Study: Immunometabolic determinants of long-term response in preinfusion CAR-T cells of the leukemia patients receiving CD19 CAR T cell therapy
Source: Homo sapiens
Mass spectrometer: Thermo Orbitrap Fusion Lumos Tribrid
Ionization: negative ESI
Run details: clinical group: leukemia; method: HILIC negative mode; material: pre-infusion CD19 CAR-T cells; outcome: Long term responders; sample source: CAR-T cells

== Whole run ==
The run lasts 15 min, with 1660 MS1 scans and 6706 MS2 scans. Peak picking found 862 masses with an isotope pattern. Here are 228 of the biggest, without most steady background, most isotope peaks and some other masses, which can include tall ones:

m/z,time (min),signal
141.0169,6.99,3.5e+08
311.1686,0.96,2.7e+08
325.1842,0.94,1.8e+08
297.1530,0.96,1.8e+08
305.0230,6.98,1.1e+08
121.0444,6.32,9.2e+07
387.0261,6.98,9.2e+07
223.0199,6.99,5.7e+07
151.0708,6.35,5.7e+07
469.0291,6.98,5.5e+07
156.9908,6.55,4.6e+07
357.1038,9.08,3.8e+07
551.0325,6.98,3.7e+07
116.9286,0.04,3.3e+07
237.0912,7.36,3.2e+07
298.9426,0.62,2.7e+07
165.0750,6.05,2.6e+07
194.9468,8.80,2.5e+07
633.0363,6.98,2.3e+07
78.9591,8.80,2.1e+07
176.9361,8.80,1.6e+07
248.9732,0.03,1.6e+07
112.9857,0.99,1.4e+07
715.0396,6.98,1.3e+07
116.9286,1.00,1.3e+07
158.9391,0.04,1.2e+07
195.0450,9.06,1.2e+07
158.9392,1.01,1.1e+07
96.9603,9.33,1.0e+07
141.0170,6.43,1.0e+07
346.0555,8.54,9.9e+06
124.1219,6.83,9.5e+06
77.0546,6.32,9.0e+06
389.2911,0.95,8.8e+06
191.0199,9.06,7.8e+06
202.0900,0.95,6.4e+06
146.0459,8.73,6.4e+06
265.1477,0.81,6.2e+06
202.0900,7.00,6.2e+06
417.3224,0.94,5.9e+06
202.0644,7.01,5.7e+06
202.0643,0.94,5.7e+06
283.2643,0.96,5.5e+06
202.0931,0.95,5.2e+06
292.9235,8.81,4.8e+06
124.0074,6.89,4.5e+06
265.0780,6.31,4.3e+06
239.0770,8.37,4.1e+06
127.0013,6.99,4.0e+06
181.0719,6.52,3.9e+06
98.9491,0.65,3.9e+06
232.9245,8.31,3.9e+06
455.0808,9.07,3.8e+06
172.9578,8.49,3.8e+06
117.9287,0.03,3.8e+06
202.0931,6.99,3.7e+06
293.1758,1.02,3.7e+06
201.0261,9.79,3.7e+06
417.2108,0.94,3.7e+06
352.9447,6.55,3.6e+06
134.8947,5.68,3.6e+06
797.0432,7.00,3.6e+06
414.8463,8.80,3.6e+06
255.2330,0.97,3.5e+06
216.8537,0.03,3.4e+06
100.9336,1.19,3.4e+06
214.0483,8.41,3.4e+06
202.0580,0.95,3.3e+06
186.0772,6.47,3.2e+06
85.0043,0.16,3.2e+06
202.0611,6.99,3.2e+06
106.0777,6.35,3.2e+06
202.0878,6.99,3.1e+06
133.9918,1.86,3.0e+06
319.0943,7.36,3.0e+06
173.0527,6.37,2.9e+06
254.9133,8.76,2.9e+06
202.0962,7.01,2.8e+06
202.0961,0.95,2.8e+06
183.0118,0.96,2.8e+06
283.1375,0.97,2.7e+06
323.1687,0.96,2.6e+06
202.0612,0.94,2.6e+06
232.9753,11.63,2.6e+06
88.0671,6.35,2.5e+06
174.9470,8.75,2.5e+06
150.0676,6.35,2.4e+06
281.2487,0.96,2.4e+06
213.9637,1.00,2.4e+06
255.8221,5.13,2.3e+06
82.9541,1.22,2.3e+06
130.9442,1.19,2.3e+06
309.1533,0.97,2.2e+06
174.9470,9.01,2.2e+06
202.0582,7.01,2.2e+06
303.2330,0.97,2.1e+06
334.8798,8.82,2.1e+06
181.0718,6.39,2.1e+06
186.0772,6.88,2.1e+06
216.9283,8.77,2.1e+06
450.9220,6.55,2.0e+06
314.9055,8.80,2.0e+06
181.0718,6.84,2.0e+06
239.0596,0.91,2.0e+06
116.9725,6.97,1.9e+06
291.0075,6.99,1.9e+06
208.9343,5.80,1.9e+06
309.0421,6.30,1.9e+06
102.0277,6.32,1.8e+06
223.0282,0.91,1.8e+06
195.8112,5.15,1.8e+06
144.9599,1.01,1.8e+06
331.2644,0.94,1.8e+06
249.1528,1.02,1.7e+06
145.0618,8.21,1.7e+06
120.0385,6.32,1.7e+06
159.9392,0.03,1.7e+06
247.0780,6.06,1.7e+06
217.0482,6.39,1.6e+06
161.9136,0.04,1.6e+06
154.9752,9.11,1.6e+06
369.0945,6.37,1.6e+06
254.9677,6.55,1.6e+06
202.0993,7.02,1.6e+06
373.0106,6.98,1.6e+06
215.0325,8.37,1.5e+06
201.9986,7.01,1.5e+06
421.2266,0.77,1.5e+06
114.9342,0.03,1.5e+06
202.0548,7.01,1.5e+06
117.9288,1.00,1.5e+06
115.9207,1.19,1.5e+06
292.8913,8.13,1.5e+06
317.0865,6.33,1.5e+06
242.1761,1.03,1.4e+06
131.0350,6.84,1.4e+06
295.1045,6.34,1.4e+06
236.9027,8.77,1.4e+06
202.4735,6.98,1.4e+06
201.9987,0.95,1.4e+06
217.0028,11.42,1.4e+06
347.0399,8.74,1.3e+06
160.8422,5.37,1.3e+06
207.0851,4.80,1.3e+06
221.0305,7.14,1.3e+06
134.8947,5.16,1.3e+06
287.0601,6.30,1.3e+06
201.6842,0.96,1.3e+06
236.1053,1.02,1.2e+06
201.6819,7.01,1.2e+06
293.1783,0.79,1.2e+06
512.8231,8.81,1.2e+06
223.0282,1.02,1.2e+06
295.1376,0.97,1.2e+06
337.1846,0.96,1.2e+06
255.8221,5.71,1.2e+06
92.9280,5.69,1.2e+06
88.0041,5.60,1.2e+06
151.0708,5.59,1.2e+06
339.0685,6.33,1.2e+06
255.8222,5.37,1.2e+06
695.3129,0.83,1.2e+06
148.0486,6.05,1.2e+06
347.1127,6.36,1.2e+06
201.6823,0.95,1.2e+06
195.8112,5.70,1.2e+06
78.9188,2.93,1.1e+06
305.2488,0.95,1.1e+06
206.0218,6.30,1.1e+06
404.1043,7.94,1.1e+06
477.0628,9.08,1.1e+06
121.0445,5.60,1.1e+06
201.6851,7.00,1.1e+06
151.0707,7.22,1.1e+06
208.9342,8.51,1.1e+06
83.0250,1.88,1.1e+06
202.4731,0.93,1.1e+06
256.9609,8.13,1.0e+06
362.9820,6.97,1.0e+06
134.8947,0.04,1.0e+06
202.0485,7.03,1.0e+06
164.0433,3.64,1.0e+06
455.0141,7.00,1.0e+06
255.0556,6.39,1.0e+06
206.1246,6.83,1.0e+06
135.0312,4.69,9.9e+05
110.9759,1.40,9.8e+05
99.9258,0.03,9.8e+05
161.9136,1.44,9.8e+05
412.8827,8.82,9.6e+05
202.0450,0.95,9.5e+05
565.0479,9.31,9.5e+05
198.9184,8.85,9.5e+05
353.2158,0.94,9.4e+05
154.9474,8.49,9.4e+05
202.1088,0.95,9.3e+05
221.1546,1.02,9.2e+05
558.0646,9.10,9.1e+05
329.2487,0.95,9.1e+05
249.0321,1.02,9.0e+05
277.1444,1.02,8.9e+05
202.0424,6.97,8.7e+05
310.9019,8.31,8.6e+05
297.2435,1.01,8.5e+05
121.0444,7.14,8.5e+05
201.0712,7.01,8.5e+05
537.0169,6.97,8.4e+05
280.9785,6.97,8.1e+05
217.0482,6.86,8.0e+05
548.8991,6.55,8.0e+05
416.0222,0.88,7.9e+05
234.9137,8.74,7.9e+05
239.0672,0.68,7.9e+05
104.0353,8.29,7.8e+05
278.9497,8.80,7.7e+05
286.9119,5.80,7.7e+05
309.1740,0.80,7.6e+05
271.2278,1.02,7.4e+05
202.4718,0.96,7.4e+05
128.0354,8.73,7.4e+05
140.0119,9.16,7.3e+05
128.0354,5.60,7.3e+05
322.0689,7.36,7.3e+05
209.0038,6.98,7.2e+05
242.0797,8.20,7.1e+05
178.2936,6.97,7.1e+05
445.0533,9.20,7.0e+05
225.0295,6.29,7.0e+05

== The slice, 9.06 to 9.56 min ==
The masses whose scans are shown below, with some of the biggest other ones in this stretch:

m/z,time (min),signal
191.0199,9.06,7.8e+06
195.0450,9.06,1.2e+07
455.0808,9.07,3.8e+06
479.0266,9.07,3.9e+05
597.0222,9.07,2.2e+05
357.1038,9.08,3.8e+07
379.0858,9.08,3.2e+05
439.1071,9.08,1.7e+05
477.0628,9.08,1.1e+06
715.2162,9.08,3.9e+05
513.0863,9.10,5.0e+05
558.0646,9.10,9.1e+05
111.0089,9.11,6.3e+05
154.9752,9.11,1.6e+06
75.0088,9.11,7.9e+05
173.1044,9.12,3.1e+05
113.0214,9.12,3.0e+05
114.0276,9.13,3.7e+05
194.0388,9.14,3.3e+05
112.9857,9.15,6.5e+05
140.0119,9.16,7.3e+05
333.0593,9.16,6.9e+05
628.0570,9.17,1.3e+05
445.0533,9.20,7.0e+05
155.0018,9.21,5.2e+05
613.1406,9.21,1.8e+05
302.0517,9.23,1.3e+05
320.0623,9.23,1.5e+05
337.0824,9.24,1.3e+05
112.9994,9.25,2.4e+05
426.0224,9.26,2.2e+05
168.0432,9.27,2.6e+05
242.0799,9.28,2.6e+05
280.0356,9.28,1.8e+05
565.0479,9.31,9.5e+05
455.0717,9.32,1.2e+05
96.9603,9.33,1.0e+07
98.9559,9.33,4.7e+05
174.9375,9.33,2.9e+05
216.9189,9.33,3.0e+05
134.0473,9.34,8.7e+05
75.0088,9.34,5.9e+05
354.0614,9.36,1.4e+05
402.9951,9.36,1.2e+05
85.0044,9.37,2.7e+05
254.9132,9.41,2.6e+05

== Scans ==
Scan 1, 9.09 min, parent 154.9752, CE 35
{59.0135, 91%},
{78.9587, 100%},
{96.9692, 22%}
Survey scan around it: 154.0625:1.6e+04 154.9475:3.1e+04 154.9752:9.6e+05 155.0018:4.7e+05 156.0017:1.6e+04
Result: [M-H]- of C2H5O6P; best candidate, uncertain: 2-Phosphoglycolic Acid, O=C(O)COP(=O)(O)O.
Structure candidates for C2H5O6P [M-H]-, most likely first:
  70% 2-Phosphoglycolic Acid, O=C(O)COP(=O)(O)O
  30% not listed
Peak assignments:
  59.0135 = C2H3O2- loss of HO4P
  78.9587 = O3P- loss of C2H4O3
  96.9692 = H2O4P- loss of C2H2O2

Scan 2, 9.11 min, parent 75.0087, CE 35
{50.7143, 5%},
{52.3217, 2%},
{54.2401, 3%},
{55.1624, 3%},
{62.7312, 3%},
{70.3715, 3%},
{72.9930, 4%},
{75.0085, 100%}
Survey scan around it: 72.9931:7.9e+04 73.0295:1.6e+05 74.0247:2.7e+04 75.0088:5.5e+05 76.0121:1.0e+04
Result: The ion is C2H3O3-. This scan alone may not settle the call.

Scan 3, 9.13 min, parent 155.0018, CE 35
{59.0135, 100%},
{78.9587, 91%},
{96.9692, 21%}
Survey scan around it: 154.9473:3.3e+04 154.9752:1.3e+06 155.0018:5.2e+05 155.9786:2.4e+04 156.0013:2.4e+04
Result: Likely inorganic or metal-containing ion. The spectrum may be mixed.

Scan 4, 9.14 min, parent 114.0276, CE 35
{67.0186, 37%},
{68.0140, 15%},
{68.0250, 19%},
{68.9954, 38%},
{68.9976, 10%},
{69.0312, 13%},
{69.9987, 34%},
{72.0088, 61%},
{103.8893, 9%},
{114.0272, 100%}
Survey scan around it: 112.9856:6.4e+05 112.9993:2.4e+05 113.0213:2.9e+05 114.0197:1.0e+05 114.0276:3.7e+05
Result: Unassigned.

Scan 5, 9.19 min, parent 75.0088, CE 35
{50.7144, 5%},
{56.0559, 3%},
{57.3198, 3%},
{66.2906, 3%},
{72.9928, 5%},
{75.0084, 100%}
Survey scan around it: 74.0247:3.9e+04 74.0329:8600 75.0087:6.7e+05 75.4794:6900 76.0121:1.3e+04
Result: The ion is C2H3O3-. This scan alone may not settle the call.

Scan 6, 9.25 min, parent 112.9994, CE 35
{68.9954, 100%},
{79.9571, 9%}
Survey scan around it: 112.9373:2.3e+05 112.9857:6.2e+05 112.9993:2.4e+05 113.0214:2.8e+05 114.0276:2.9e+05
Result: Ion C3HN2O3-, likely [M-H]- of C3H2N2O3; structure open. Some main peaks are unassigned, so the spectrum may be mixed. The spectrum may be mixed.

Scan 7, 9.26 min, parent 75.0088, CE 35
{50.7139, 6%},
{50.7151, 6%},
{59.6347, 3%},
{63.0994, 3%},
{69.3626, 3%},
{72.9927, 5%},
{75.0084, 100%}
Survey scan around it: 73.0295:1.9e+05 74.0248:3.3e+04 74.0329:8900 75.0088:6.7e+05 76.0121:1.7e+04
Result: The ion is C2H3O3-. This scan alone may not settle the call.

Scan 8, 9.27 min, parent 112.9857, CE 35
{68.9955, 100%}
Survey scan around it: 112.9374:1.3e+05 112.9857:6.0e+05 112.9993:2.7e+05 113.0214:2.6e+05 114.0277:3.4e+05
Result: [M-H]- of C2HF3O2; best candidate, uncertain: Trifluoroacetic acid, O=C(O)C(F)(F)F. The spectrum may be mixed.
Structure candidates for C2HF3O2 [M-H]-, most likely first:
  54% Trifluoroacetic acid, O=C(O)C(F)(F)F
  10% 2,2-difluoro-2-hydroxyacetyl fluoride, O=C(F)C(O)(F)F
  4% 3,3,4-trifluorodioxetane, FC1OOC1(F)F
  32% not listed
Peak assignments:
  68.9955 = CF3- loss of CO2

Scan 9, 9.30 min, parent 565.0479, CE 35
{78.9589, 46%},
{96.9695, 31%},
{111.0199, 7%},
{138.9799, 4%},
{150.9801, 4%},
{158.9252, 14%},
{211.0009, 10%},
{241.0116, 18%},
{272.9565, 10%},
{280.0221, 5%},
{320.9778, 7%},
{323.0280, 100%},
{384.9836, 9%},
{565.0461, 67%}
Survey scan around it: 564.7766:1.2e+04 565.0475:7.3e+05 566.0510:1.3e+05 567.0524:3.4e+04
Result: Ion C15H23N2O17P2-, likely [M-H]- of C15H24N2O17P2; structure open. Class: Pyrimidine nucleotides.
Peak assignments:
  78.9589 = O3P-
  96.9695 = H2O4P-
  111.0199 = C4H3N2O2-
  138.9799 = C2H4O5P-
  150.9801 = C3H4O5P-
  211.0009 = C5H8O7P-
  241.0116 = C6H10O8P-
  272.9565 = C5H7O9P2-
  280.0221 = C8H11NO8P-
  320.9778 = C6H11O11P2-
  323.0280 = C9H12N2O9P-
  384.9836 = C9H11N2O11P2-
  565.0461 = C15H23N2O17P2- precursor

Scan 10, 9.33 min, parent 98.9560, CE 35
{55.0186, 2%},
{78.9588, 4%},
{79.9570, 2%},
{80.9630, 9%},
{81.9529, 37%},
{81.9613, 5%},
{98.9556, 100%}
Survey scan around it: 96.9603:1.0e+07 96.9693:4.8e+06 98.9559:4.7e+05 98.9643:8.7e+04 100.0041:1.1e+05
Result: Likely inorganic or metal-containing ion.

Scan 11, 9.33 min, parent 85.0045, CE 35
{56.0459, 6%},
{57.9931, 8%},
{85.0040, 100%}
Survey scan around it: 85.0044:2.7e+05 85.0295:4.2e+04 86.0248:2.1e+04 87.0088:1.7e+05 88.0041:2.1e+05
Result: Ion C2HN2O2-, likely [M-H]- of C2H2N2O2; structure open.
Peak assignments:
  57.9931 = CNO2- loss of HCN
  85.0040 = C2HN2O2- precursor

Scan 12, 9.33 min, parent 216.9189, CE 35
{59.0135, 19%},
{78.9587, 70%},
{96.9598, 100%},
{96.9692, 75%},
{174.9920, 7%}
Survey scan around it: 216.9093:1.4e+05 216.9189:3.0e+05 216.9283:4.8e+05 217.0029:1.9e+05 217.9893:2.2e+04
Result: Likely inorganic or metal-containing ion. The spectrum may be mixed.

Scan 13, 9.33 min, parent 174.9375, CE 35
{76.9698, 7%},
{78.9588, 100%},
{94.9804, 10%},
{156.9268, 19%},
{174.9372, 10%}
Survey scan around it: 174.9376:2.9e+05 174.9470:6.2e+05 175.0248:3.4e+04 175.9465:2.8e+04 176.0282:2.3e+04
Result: Likely inorganic or metal-containing ion. The spectrum may be mixed.

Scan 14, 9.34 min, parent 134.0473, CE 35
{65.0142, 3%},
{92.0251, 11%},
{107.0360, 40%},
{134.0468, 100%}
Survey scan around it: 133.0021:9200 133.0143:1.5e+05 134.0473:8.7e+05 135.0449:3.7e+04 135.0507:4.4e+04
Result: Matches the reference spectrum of Adenine. Formula C5H5N5, ion [M-H]-, structure Nc1ncnc2[nH]cnc12.
Peak assignments:
  65.0142 = C3HN2- loss of C2H3N3
  92.0251 = C4H2N3- loss of CH2N2
  107.0360 = C4H3N4- loss of HCN
  134.0468 = C5H4N5- precursor

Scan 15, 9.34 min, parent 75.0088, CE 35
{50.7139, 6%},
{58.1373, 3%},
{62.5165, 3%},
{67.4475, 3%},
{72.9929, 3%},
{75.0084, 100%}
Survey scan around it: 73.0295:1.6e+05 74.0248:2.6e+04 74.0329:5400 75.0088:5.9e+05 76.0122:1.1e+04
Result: The ion is C2H3O3-. This scan alone may not settle the call.

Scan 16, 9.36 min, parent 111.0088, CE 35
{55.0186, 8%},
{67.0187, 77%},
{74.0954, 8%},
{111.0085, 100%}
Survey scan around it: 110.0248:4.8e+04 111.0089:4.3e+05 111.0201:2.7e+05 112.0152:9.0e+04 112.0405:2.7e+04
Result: The ion is C5H3O3-. Possibly formed in the source.
Peak assignments:
  55.0186 = C3H3O- loss of C2O2
  67.0187 = C4H3O- loss of CO2
  111.0085 = C5H3O3- precursor

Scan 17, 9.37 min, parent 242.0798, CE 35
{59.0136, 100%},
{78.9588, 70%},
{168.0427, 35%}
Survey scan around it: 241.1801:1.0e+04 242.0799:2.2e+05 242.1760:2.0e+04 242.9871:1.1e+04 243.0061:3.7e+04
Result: The ion is C7H17NO6P-.
Peak assignments:
  59.0136 = C2H3O2-
  78.9588 = O3P-
  168.0427 = C4H11NO4P- loss of C3H6O2

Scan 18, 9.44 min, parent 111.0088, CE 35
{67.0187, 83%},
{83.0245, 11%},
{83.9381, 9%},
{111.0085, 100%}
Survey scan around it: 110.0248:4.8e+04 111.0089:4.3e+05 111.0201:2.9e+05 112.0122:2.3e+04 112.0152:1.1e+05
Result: The ion is C5H3O3-. Possibly formed in the source.
Peak assignments:
  67.0187 = C4H3O- loss of CO2
  111.0085 = C5H3O3- precursor

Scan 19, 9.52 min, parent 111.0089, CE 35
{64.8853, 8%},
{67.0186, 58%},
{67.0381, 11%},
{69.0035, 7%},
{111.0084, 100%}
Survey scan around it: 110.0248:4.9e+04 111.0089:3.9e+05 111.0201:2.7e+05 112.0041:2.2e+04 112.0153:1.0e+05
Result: The ion is C5H3O3-. Possibly formed in the source.
Peak assignments:
  67.0186 = C4H3O- loss of CO2
  111.0084 = C5H3O3- precursor

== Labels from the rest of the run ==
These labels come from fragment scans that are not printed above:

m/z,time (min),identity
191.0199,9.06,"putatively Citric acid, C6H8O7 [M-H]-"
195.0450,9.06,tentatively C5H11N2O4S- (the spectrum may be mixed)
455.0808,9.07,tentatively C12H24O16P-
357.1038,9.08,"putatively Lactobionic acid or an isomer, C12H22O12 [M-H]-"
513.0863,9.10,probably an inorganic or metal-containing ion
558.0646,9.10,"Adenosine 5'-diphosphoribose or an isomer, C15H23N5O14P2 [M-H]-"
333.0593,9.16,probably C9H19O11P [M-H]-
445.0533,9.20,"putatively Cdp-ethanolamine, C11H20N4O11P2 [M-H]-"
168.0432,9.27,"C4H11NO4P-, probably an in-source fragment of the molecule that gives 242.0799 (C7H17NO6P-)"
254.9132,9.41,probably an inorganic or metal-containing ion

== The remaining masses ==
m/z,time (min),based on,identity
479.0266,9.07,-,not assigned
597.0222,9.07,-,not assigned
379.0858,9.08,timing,probably [M+Na-2H]- of the molecule that gives 357.1038 (putatively Lactobionic acid or an isomer)
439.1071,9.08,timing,probably [M-H+CH3COONa]- of the molecule that gives 357.1038 (putatively Lactobionic acid or an isomer)
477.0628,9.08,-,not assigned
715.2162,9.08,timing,probably [2M-H]- of the molecule that gives 357.1038 (putatively Lactobionic acid or an isomer)
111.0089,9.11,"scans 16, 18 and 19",C5H3O3-
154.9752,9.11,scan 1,"tentatively 2-Phosphoglycolic Acid, C2H5O6P [M-H]-"
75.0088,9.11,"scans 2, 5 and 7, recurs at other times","probably C2H3O3- (perhaps background, or a peak's tail)"
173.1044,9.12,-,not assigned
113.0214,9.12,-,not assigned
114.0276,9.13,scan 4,not assigned
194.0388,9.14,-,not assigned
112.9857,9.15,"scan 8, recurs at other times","tentatively Trifluoroacetic acid, C2HF3O2 [M-H]- (the spectrum may be mixed), usually a lab contaminant (perhaps background, or a peak's tail)"
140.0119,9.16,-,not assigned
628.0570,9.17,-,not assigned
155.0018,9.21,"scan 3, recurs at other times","probably an inorganic or metal-containing ion (perhaps background, or a peak's tail)"
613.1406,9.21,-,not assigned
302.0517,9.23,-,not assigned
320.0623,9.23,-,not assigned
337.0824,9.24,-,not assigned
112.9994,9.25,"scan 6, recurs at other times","probably C3H2N2O3 [M-H]- (the spectrum may be mixed) (perhaps background, or a peak's tail)"
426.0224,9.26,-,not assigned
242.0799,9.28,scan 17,C7H17NO6P-
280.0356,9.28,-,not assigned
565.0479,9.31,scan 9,probably C15H24N2O17P2 [M-H]-
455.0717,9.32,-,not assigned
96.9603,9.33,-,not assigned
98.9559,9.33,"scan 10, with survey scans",probably an isotope peak of 96.9603
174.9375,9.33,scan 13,probably an inorganic or metal-containing ion
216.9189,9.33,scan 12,probably an inorganic or metal-containing ion
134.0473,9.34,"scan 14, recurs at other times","putatively Adenine, C5H5N5 [M-H]- (perhaps background, or a peak's tail)"
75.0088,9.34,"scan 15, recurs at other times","probably C2H3O3- (perhaps background, or a peak's tail)"
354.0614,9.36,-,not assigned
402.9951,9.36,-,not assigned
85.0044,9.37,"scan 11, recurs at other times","probably C2H2N2O2 [M-H]- (perhaps background, or a peak's tail)"

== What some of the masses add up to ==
- At 9.08 min, 4 masses probably come from one molecule, putatively Lactobionic acid or an isomer (C12H22O12): 357.1038 [M-H]-, 379.0858 [M+Na-2H]-, 439.1071 [M-H+CH3COONa]- and 715.2162 [2M-H]-.